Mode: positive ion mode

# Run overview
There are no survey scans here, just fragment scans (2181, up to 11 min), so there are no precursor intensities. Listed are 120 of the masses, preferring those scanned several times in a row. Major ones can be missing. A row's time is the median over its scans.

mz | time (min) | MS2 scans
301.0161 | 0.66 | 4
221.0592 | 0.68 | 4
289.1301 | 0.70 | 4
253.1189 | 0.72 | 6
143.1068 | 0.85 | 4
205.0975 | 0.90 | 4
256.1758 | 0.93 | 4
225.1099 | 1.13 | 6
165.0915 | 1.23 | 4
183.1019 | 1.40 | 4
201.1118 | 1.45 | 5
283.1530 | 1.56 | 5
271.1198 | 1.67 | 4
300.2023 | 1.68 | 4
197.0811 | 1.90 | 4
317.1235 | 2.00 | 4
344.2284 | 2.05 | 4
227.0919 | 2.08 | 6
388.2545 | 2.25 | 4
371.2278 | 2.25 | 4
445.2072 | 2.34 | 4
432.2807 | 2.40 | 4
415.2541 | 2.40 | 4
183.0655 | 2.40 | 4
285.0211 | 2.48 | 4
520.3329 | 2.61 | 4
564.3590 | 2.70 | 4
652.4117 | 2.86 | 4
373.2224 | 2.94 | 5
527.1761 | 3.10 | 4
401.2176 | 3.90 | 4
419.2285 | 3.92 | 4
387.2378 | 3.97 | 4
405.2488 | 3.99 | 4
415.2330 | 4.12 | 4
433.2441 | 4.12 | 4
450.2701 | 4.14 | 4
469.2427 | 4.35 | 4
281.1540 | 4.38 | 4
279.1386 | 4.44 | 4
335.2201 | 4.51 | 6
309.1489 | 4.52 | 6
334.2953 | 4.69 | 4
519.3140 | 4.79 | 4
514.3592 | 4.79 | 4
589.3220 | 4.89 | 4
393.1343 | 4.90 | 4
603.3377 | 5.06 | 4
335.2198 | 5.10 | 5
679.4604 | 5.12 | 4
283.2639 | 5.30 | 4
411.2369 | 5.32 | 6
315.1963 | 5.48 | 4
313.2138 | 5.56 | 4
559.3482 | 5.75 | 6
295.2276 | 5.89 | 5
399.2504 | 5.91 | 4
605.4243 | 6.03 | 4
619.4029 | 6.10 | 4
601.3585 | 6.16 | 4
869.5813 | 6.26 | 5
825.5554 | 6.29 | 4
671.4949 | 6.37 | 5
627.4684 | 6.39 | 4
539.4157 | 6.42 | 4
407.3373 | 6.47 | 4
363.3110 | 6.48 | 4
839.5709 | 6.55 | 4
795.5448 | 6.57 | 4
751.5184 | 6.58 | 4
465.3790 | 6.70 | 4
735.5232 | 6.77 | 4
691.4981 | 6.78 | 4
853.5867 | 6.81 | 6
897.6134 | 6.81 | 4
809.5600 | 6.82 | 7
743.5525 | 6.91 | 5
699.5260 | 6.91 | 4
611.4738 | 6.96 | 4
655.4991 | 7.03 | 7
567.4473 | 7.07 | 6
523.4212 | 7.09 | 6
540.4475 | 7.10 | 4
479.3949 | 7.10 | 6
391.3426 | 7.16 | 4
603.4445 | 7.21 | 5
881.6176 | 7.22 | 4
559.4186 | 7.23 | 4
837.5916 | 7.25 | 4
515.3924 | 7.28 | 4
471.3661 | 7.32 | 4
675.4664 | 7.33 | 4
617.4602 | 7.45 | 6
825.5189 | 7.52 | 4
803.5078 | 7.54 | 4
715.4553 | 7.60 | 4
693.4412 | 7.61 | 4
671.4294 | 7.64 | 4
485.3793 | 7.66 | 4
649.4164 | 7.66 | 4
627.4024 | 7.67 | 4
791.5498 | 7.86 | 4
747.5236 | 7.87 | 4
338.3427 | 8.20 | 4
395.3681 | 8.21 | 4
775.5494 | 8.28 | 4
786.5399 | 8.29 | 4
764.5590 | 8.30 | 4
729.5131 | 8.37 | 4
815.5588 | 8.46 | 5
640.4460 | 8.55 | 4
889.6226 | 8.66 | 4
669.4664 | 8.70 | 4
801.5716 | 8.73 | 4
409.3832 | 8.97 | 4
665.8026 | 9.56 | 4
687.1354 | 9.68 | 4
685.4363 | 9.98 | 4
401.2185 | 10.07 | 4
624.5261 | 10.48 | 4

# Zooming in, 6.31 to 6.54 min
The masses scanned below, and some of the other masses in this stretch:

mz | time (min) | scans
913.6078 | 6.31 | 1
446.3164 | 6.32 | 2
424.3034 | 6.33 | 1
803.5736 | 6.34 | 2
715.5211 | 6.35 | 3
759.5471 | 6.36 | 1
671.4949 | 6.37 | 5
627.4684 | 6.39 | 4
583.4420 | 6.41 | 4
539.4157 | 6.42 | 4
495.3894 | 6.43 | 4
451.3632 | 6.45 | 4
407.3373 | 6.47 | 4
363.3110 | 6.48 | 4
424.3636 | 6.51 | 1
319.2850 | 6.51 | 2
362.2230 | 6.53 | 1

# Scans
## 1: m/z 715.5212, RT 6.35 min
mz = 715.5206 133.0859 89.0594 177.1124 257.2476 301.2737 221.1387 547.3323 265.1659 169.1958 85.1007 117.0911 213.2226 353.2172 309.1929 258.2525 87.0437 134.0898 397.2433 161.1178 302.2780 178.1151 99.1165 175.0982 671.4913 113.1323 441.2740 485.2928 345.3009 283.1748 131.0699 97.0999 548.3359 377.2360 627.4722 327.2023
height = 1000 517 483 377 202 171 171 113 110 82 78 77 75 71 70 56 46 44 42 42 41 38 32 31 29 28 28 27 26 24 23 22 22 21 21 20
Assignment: C36H75O13+; most likely C36H74O13 as [M+H]+. No structure assigned. Likely class: Organooxygen compounds.
Peaks: 85.1007 C6H13+; 87.0437 C4H7O2+; 89.0594 C4H9O2+; 99.1165 C7H15+; 113.1323 C8H17+; 117.0911 C6H13O2+; 131.0699 C6H11O3+; 133.0859 C6H13O3+; 161.1178 C8H17O3+; 169.1958 C12H25+; 177.1124 C8H17O4+; 221.1387 C10H21O5+; 257.2476 C16H33O2+; 283.1748 C12H27O7+; 301.2737 C18H37O3+; 345.3009 C20H41O4+; 353.2172 C16H33O8+; 397.2433 C18H37O9+; 547.3323 C24H51O13+; 671.4913 C34H71O12+; 715.5206 C36H75O13+ (precursor)

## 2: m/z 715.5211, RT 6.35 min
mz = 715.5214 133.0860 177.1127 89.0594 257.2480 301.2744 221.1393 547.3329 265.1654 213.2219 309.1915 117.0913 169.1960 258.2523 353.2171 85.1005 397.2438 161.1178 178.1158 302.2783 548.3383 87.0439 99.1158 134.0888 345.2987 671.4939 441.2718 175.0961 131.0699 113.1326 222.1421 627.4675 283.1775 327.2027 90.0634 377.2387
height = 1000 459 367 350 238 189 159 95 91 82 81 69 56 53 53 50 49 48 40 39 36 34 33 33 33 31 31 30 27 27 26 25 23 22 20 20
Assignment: C36H75O13+; most likely C36H74O13 as [M+H]+. No structure assigned. Likely class: Organooxygen compounds.
Peaks: 85.1005 C6H13+; 87.0439 C4H7O2+; 89.0594 C4H9O2+; 99.1158 C7H15+; 113.1326 C8H17+; 117.0913 C6H13O2+; 131.0699 C6H11O3+; 133.0860 C6H13O3+; 161.1178 C8H17O3+; 175.0961 C8H15O4+; 177.1127 C8H17O4+; 213.2219 C14H29O+; 257.2480 C16H33O2+; 265.1654 C12H25O6+; 301.2744 C18H37O3+; 309.1915 C14H29O7+; 345.2987 C20H41O4+; 353.2171 C16H33O8+; 397.2438 C18H37O9+; 547.3329 C24H51O13+; 627.4675 C32H67O11+; 671.4939 C34H71O12+; 715.5214 C36H75O13+ (precursor)

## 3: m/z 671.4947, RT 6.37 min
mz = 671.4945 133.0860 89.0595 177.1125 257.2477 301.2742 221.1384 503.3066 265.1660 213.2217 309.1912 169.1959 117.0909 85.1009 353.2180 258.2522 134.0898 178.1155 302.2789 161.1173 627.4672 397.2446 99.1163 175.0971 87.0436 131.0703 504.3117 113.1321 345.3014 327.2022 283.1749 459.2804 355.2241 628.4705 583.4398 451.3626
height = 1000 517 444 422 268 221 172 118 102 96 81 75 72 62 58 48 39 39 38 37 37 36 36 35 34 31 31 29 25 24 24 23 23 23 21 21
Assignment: C34H71O12+; most likely C34H70O12 as [M+H]+. No structure assigned. Likely class: Organooxygen compounds.
Ranked candidates for C34H70O12 [M+H]+: CCCCCCCCCCCCOCCOCCOCCOCCOCCOCCOCCOCCOCCOCCOCCO: 0.45; other: 0.55
Peaks: 85.1009 C6H13+; 87.0436 C4H7O2+; 89.0595 C4H9O2+; 99.1163 C7H15+; 113.1321 C8H17+; 117.0909 C6H13O2+; 131.0703 C6H11O3+; 133.0860 C6H13O3+; 161.1173 C8H17O3+; 169.1959 C12H25+; 175.0971 C8H15O4+; 177.1125 C8H17O4+; 213.2217 C14H29O+; 221.1384 C10H21O5+; 257.2477 C16H33O2+; 283.1749 C12H27O7+; 301.2742 C18H37O3+; 309.1912 C14H29O7+; 327.2022 C14H31O8+; 353.2180 C16H33O8+; 397.2446 C18H37O9+; 451.3626 C24H51O7+; 459.2804 C20H43O11+; 503.3066 C22H47O12+; 583.4398 C30H63O10+; 627.4672 C32H67O11+; 671.4945 C34H71O12+ (precursor)

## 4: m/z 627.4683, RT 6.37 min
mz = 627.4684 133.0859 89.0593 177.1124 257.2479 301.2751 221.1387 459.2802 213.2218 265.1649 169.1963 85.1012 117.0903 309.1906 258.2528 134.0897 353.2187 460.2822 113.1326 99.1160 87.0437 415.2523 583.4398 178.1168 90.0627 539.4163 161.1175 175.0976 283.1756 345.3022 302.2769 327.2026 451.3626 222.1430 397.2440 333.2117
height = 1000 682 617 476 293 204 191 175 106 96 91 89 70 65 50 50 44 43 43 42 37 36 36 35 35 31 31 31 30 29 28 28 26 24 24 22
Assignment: C32H67O11+; most likely C32H66O11 as [M+H]+. No structure assigned. Likely class: Organooxygen compounds.
Ranked candidates for C32H66O11 [M+H]+: CCCCCCCCCCCCOCCOCCOCCOCCOCCOCCOCCOCCOCCOCCO: 0.46; other: 0.54
Peaks: 85.1012 C6H13+; 87.0437 C4H7O2+; 89.0593 C4H9O2+; 99.1160 C7H15+; 113.1326 C8H17+; 117.0903 C6H13O2+; 133.0859 C6H13O3+; 161.1175 C8H17O3+; 177.1124 C8H17O4+; 213.2218 C14H29O+; 221.1387 C10H21O5+; 257.2479 C16H33O2+; 265.1649 C12H25O6+; 283.1756 C12H27O7+; 309.1906 C14H29O7+; 415.2523 C18H39O10+; 459.2802 C20H43O11+; 539.4163 C28H59O9+; 583.4398 C30H63O10+; 627.4684 C32H67O11+ (precursor)

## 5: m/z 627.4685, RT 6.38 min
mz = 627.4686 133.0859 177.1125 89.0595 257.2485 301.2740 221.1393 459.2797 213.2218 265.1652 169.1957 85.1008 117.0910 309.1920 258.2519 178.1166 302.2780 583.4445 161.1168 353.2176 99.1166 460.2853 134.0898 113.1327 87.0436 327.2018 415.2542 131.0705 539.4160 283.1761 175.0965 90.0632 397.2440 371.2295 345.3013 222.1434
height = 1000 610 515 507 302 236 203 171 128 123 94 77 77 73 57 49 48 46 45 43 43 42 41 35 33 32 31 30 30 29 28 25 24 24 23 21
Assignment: C32H67O11+; most likely C32H66O11 as [M+H]+. No structure assigned. Likely class: Organooxygen compounds.
Ranked candidates for C32H66O11 [M+H]+: CCCCCCCCCCCCOCCOCCOCCOCCOCCOCCOCCOCCOCCOCCO: 0.46; other: 0.54
Peaks: 85.1008 C6H13+; 87.0436 C4H7O2+; 89.0595 C4H9O2+; 99.1166 C7H15+; 113.1327 C8H17+; 117.0910 C6H13O2+; 131.0705 C6H11O3+; 133.0859 C6H13O3+; 161.1168 C8H17O3+; 169.1957 C12H25+; 175.0965 C8H15O4+; 177.1125 C8H17O4+; 213.2218 C14H29O+; 265.1652 C12H25O6+; 283.1761 C12H27O7+; 301.2740 C18H37O3+; 327.2018 C14H31O8+; 353.2176 C16H33O8+; 397.2440 C18H37O9+; 415.2542 C18H39O10+; 459.2797 C20H43O11+; 539.4160 C28H59O9+; 627.4686 C32H67O11+ (precursor)

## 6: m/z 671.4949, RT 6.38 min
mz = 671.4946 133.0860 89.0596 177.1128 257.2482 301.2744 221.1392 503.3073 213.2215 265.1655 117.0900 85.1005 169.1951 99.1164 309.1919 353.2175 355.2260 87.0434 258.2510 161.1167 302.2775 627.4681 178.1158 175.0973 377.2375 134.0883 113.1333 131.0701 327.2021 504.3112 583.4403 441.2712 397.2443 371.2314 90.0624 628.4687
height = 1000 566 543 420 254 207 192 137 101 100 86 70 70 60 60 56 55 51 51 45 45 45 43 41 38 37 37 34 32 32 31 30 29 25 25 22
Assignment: C34H71O12+; most likely C34H70O12 as [M+H]+. No structure assigned. Likely class: Organooxygen compounds.
Ranked candidates for C34H70O12 [M+H]+: CCCCCCCCCCCCOCCOCCOCCOCCOCCOCCOCCOCCOCCOCCOCCO: 0.45; other: 0.55
Peaks: 85.1005 C6H13+; 87.0434 C4H7O2+; 89.0596 C4H9O2+; 99.1164 C7H15+; 113.1333 C8H17+; 117.0900 C6H13O2+; 131.0701 C6H11O3+; 133.0860 C6H13O3+; 161.1167 C8H17O3+; 169.1951 C12H25+; 175.0973 C8H15O4+; 177.1128 C8H17O4+; 213.2215 C14H29O+; 221.1392 C10H21O5+; 257.2482 C16H33O2+; 265.1655 C12H25O6+; 301.2744 C18H37O3+; 309.1919 C14H29O7+; 327.2021 C14H31O8+; 353.2175 C16H33O8+; 355.2260 C23H31O3+; 397.2443 C18H37O9+; 503.3073 C22H47O12+; 583.4403 C30H63O10+; 627.4681 C32H67O11+; 671.4946 C34H71O12+ (precursor)

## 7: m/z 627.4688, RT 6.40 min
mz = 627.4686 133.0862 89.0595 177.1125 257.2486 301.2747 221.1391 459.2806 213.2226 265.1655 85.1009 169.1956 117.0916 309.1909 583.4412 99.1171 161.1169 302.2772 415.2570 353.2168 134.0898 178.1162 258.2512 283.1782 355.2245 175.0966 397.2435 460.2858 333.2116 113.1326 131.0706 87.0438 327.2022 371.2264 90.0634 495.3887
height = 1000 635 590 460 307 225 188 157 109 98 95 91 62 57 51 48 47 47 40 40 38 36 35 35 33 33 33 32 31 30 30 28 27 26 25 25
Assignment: C32H67O11+; most likely C32H66O11 as [M+H]+. No structure assigned. Likely class: Organooxygen compounds.
Ranked candidates for C32H66O11 [M+H]+: CCCCCCCCCCCCOCCOCCOCCOCCOCCOCCOCCOCCOCCOCCO: 0.46; other: 0.54
Peaks: 85.1009 C6H13+; 87.0438 C4H7O2+; 89.0595 C4H9O2+; 99.1171 C7H15+; 113.1326 C8H17+; 117.0916 C6H13O2+; 131.0706 C6H11O3+; 133.0862 C6H13O3+; 161.1169 C8H17O3+; 169.1956 C12H25+; 175.0966 C8H15O4+; 177.1125 C8H17O4+; 221.1391 C10H21O5+; 265.1655 C12H25O6+; 301.2747 C18H37O3+; 309.1909 C14H29O7+; 327.2022 C14H31O8+; 353.2168 C16H33O8+; 371.2264 C16H35O9+; 397.2435 C18H37O9+; 459.2806 C20H43O11+; 583.4412 C30H63O10+; 627.4686 C32H67O11+ (precursor)

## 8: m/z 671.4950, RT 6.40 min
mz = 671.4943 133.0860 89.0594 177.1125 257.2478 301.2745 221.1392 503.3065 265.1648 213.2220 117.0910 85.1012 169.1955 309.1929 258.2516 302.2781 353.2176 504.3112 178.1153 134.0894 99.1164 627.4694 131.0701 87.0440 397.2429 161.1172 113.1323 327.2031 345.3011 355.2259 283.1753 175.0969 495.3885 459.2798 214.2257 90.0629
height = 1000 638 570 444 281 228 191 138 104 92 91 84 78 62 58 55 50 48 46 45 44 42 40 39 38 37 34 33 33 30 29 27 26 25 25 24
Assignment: C34H71O12+; most likely C34H70O12 as [M+H]+. No structure assigned. Likely class: Organooxygen compounds.
Ranked candidates for C34H70O12 [M+H]+: CCCCCCCCCCCCOCCOCCOCCOCCOCCOCCOCCOCCOCCOCCOCCO: 0.45; other: 0.55
Peaks: 85.1012 C6H13+; 87.0440 C4H7O2+; 89.0594 C4H9O2+; 99.1164 C7H15+; 113.1323 C8H17+; 117.0910 C6H13O2+; 131.0701 C6H11O3+; 133.0860 C6H13O3+; 161.1172 C8H17O3+; 169.1955 C12H25+; 175.0969 C8H15O4+; 177.1125 C8H17O4+; 213.2220 C14H29O+; 257.2478 C16H33O2+; 265.1648 C12H25O6+; 283.1753 C12H27O7+; 301.2745 C18H37O3+; 345.3011 C20H41O4+; 353.2176 C16H33O8+; 355.2259 C23H31O3+; 397.2429 C18H37O9+; 495.3885 C26H55O8+; 503.3065 C22H47O12+; 627.4694 C32H67O11+; 671.4943 C34H71O12+ (precursor)

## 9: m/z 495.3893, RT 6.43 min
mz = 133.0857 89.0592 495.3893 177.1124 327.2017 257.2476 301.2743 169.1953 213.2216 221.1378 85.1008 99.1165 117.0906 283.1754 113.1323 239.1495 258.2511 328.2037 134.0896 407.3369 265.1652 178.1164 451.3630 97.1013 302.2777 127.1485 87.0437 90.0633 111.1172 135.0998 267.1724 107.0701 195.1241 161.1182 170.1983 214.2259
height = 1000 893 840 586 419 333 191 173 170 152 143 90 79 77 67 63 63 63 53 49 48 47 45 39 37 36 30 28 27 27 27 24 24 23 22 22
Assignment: Level 3: related to the [M+H]+ ion of Laureth-5, CCCCCCCCCCCCOCCOCCOCCOCCOCCO, with +C4H8O2 (+88.0524 Da). Likely C26H54O8, observed as [M+H]+. The formula is firmer than the structure.
Peaks: 85.1008 C6H13+; 89.0592 C4H9O2+; 97.1013 C7H13+; 99.1165 C7H15+; 111.1172 C8H15+; 113.1323 C8H17+; 117.0906 C6H13O2+; 127.1485 C9H19+; 133.0857 C6H13O3+; 169.1953 C12H25+; 177.1124 C8H17O4+; 221.1378 C10H21O5+; 239.1495 C10H23O6+; 257.2476 C16H33O2+; 265.1652 C12H25O6+; 283.1754 C12H27O7+; 327.2017 C14H31O8+; 407.3369 C22H47O6+; 495.3893 C26H55O8+ (precursor)

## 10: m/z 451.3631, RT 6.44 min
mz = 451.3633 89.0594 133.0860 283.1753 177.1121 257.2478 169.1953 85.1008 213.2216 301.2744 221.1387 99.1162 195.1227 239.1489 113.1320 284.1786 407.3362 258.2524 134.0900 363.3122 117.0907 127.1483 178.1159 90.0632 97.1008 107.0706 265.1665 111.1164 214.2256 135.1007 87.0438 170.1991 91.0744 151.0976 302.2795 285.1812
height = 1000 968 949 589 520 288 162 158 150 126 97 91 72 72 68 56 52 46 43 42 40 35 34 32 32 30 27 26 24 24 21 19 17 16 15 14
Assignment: C24H51O7+; most likely C24H50O7 as [M+H]+. No structure assigned. Likely class: Organooxygen compounds.
Ranked candidates for C24H50O7 [M+H]+: Hexaethylene glycol monododecyl ether, CCCCCCCCCCCCOCCOCCOCCOCCOCCOCCO: 0.46; other: 0.54
Peaks: 85.1008 C6H13+; 99.1162 C7H15+; 113.1320 C8H17+; 117.0907 C6H13O2+; 169.1953 C12H25+; 195.1227 C8H19O5+; 213.2216 C14H29O+; 239.1489 C10H23O6+; 257.2478 C16H33O2+; 283.1753 C12H27O7+; 301.2744 C18H37O3+; 407.3362 C22H47O6+; 451.3633 C24H51O7+ (precursor)

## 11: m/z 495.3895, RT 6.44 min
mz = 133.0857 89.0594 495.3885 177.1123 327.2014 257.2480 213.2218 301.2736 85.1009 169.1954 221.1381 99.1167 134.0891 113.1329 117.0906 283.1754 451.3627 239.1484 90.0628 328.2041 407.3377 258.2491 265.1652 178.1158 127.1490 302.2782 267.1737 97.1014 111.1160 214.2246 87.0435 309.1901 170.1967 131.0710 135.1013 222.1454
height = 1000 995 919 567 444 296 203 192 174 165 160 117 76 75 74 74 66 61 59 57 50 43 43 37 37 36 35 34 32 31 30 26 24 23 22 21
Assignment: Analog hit: Laureth-5 | CCCCCCCCCCCCOCCOCCOCCOCCOCCO | [M+H]+ | delta +88.0524 | +C4H8O2. Ion C26H55O8+, neutral C26H54O8. The link is tentative.
Peaks: 85.1009 C6H13+; 89.0594 C4H9O2+; 97.1014 C7H13+; 99.1167 C7H15+; 111.1160 C8H15+; 113.1329 C8H17+; 117.0906 C6H13O2+; 127.1490 C9H19+; 133.0857 C6H13O3+; 169.1954 C12H25+; 177.1123 C8H17O4+; 221.1381 C10H21O5+; 239.1484 C10H23O6+; 257.2480 C16H33O2+; 265.1652 C12H25O6+; 283.1754 C12H27O7+; 327.2014 C14H31O8+; 407.3377 C22H47O6+; 495.3885 C26H55O8+ (precursor)

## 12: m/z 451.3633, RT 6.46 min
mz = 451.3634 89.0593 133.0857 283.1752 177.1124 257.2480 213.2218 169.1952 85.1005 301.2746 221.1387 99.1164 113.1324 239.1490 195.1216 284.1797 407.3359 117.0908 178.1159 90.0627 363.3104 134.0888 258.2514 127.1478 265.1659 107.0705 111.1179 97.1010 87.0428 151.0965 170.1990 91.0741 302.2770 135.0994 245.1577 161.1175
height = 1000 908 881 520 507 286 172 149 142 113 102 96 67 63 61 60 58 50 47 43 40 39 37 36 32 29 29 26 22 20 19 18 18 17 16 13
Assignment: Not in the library, but it fragments like Laureth-5 (CCCCCCCCCCCCOCCOCCOCCOCCOCCO) offset by +44.0262 = +C2H4O. Likely C24H50O7, observed as [M+H]+. Treat the relationship as a lead only.
Peaks: 85.1005 C6H13+; 97.1010 C7H13+; 99.1164 C7H15+; 113.1324 C8H17+; 117.0908 C6H13O2+; 127.1478 C9H19+; 151.0965 C6H15O4+; 161.1175 C8H17O3+; 169.1952 C12H25+; 195.1216 C8H19O5+; 213.2218 C14H29O+; 239.1490 C10H23O6+; 283.1752 C12H27O7+; 407.3359 C22H47O6+; 451.3634 C24H51O7+ (precursor)

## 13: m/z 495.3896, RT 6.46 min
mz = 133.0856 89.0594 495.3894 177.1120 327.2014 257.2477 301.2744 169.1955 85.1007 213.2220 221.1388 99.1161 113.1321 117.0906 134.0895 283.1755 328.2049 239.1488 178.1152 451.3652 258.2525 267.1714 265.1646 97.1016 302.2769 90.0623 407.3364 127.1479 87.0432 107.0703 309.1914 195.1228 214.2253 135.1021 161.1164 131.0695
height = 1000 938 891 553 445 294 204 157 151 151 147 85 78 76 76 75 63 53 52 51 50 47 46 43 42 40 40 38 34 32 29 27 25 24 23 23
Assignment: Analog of Laureth-5 (CCCCCCCCCCCCOCCOCCOCCOCCOCCO); mass difference +88.0524, +C4H8O2. Ion C26H55O8+, neutral C26H54O8. Treat the relationship as a lead only.
Peaks: 85.1007 C6H13+; 89.0594 C4H9O2+; 97.1016 C7H13+; 99.1161 C7H15+; 113.1321 C8H17+; 117.0906 C6H13O2+; 127.1479 C9H19+; 133.0856 C6H13O3+; 169.1955 C12H25+; 177.1120 C8H17O4+; 195.1228 C8H19O5+; 221.1388 C10H21O5+; 239.1488 C10H23O6+; 257.2477 C16H33O2+; 265.1646 C12H25O6+; 283.1755 C12H27O7+; 327.2014 C14H31O8+; 407.3364 C22H47O6+; 495.3894 C26H55O8+ (precursor)

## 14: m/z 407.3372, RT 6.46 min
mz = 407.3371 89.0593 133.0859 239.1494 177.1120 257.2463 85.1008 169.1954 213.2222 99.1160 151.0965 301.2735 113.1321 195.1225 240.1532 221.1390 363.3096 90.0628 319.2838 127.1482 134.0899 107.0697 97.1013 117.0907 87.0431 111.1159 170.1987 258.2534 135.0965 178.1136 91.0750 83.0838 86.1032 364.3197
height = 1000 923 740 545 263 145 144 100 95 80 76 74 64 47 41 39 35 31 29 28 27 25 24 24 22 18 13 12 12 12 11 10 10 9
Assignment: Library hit: Laureth-5; C22H46O6; [M+H]+; CCCCCCCCCCCCOCCOCCOCCOCCOCCO. Chain isomers are possible. Compound class: Organooxygen compounds.
Peaks: 85.1008 C6H13+; 97.1013 C7H13+; 99.1160 C7H15+; 111.1159 C8H15+; 113.1321 C8H17+; 117.0907 C6H13O2+; 127.1482 C9H19+; 151.0965 C6H15O4+; 169.1954 C12H25+; 195.1225 C8H19O5+; 239.1494 C10H23O6+; 407.3371 C22H47O6+ (precursor)

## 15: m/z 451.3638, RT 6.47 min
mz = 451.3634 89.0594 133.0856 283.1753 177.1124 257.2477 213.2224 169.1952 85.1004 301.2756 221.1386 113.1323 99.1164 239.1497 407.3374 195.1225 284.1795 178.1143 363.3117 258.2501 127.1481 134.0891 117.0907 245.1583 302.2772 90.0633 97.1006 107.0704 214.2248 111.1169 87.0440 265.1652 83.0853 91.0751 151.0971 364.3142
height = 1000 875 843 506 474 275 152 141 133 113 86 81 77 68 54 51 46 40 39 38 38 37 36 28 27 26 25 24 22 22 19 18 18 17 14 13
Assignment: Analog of Laureth-5 (CCCCCCCCCCCCOCCOCCOCCOCCOCCO); mass difference +44.0262, +C2H4O. That gives C24H50O7 ([M+H]+). The formula is firmer than the structure.
Peaks: 85.1004 C6H13+; 97.1006 C7H13+; 99.1164 C7H15+; 111.1169 C8H15+; 113.1323 C8H17+; 117.0907 C6H13O2+; 127.1481 C9H19+; 151.0971 C6H15O4+; 169.1952 C12H25+; 195.1225 C8H19O5+; 239.1497 C10H23O6+; 283.1753 C12H27O7+; 407.3374 C22H47O6+; 451.3634 C24H51O7+ (precursor)

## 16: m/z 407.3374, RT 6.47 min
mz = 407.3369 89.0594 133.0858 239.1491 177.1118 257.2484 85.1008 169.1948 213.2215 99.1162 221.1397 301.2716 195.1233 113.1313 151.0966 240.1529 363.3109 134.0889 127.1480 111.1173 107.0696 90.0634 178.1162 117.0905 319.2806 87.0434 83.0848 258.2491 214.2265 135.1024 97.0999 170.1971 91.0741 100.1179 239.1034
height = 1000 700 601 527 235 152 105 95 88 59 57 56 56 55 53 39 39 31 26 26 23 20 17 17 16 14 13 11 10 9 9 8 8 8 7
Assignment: [M+H]+ of Laureth-5 (C22H46O6); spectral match. O(CCCCCCCCCCCC)CCOCCOCCOCCOCCO Chain, branch and double-bond positions are not determined. Class: Organic oxygen compounds > Organooxygen compounds.
Peaks: 85.1008 C6H13+; 99.1162 C7H15+; 111.1173 C8H15+; 117.0905 C6H13O2+; 127.1480 C9H19+; 151.0966 C6H15O4+; 169.1948 C12H25+; 195.1233 C8H19O5+; 239.1491 C10H23O6+; 407.3369 C22H47O6+ (precursor)

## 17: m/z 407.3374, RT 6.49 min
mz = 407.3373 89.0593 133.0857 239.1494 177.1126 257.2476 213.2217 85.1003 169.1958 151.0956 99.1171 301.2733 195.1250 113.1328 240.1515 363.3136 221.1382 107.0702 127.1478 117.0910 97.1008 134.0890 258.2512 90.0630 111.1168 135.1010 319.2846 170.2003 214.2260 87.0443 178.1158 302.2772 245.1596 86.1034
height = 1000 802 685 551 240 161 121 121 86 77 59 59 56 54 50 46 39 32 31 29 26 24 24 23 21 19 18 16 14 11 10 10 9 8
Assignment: Putatively Laureth-5 (C22H46O6, [M+H]+): CCCCCCCCCCCCOCCOCCOCCOCCOCCO Chain isomers are possible. Compound class: Organic oxygen compounds / Organooxygen compounds.
Peaks: 85.1003 C6H13+; 97.1008 C7H13+; 99.1171 C7H15+; 111.1168 C8H15+; 113.1328 C8H17+; 117.0910 C6H13O2+; 127.1478 C9H19+; 151.0956 C6H15O4+; 169.1958 C12H25+; 239.1494 C10H23O6+; 407.3373 C22H47O6+ (precursor)

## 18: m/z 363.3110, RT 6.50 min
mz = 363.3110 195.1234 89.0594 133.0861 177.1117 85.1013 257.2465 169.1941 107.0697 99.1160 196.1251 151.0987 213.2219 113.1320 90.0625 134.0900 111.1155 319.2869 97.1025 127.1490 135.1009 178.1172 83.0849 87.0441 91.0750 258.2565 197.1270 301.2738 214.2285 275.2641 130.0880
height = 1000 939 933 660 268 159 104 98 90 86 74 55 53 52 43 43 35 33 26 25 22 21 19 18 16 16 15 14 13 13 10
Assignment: Formula C20H42O5, ion [M+H]+. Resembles 3,6,9,12-Tetraoxatetracosan-1-ol (CCCCCCCCCCCCOCCOCCOCCOCCO) but not peak for peak; possibly an isomer. Chain isomers are possible.
Peaks: 135.1009 C6H15O3+; 169.1941 C12H25+; 195.1234 C8H19O5+; 213.2219 C14H29O+; 257.2465 C16H33O2+; 301.2738 C18H37O3+; 363.3110 C20H43O5+ (precursor)

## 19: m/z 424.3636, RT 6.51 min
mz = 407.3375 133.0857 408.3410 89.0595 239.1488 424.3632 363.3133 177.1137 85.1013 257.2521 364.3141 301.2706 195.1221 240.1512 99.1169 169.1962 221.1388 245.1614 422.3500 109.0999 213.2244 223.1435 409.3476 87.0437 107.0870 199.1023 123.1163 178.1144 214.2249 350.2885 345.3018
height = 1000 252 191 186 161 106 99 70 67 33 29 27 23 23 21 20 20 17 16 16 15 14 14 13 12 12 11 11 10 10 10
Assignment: Comes out with scan 14, and the two masses fit one molecule, C22H46O6, as [M+H]+ there and [M+NH4]+ here. [M+NH4]+ of C22H46O6; probably Laureth-5, CCCCCCCCCCCCOCCOCCOCCOCCOCCO or a near isomer. Likely class: Organooxygen compounds.
Peaks: 85.1013 C6H13+; 239.1488 C10H23O6+; 407.3375 C22H47O6+; 424.3632 C22H50NO6+ (precursor)

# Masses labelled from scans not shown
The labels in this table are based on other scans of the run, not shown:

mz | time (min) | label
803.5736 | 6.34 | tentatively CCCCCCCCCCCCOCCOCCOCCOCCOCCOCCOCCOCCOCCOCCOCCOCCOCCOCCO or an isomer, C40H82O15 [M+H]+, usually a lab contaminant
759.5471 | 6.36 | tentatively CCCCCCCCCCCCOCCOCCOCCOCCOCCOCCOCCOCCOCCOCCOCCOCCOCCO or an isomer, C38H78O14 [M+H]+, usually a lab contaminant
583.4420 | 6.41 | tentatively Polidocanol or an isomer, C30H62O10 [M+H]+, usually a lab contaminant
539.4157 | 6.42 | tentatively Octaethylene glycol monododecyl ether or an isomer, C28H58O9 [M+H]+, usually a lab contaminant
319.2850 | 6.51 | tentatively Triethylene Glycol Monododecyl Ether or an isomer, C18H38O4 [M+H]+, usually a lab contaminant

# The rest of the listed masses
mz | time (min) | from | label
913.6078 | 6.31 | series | likely an ethoxylated polymer, one of a series 44.026 Da apart in neutral mass
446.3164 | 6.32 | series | likely an ethoxylated polymer, one of a series 44.026 Da apart in neutral mass
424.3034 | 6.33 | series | likely an ethoxylated polymer, one of a series 44.026 Da apart in neutral mass
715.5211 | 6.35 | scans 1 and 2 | probably C36H74O13 [M+H]+, in a PEG-type series, so probably a contaminant
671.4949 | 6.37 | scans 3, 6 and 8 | probably C34H70O12 [M+H]+, in a PEG-type series, so probably a contaminant
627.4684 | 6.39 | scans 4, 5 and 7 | probably C32H66O11 [M+H]+, in a PEG-type series, so probably a contaminant
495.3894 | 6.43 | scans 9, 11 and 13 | probably C26H54O8 [M+H]+, in a PEG-type series, so probably a contaminant
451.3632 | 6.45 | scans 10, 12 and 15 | probably C24H50O7 [M+H]+, in a PEG-type series, so probably a contaminant
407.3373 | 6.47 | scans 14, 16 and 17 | putatively Laureth-5 or an isomer, C22H46O6 [M+H]+, usually a lab contaminant
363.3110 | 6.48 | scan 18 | tentatively 3,6,9,12-Tetraoxatetracosan-1-ol or an isomer, C20H42O5 [M+H]+, usually a lab contaminant
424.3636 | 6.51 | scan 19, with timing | probably [M+NH4]+ of the molecule that gives 407.3373 (putatively Laureth-5 or an isomer), usually a lab contaminant
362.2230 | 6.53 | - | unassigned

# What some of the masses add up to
- At 6.47 min, 2 masses probably come from one molecule, putatively Laureth-5 or an isomer (C22H46O6), usually a lab contaminant: 407.3373 [M+H]+ and 424.3636 [M+NH4]+.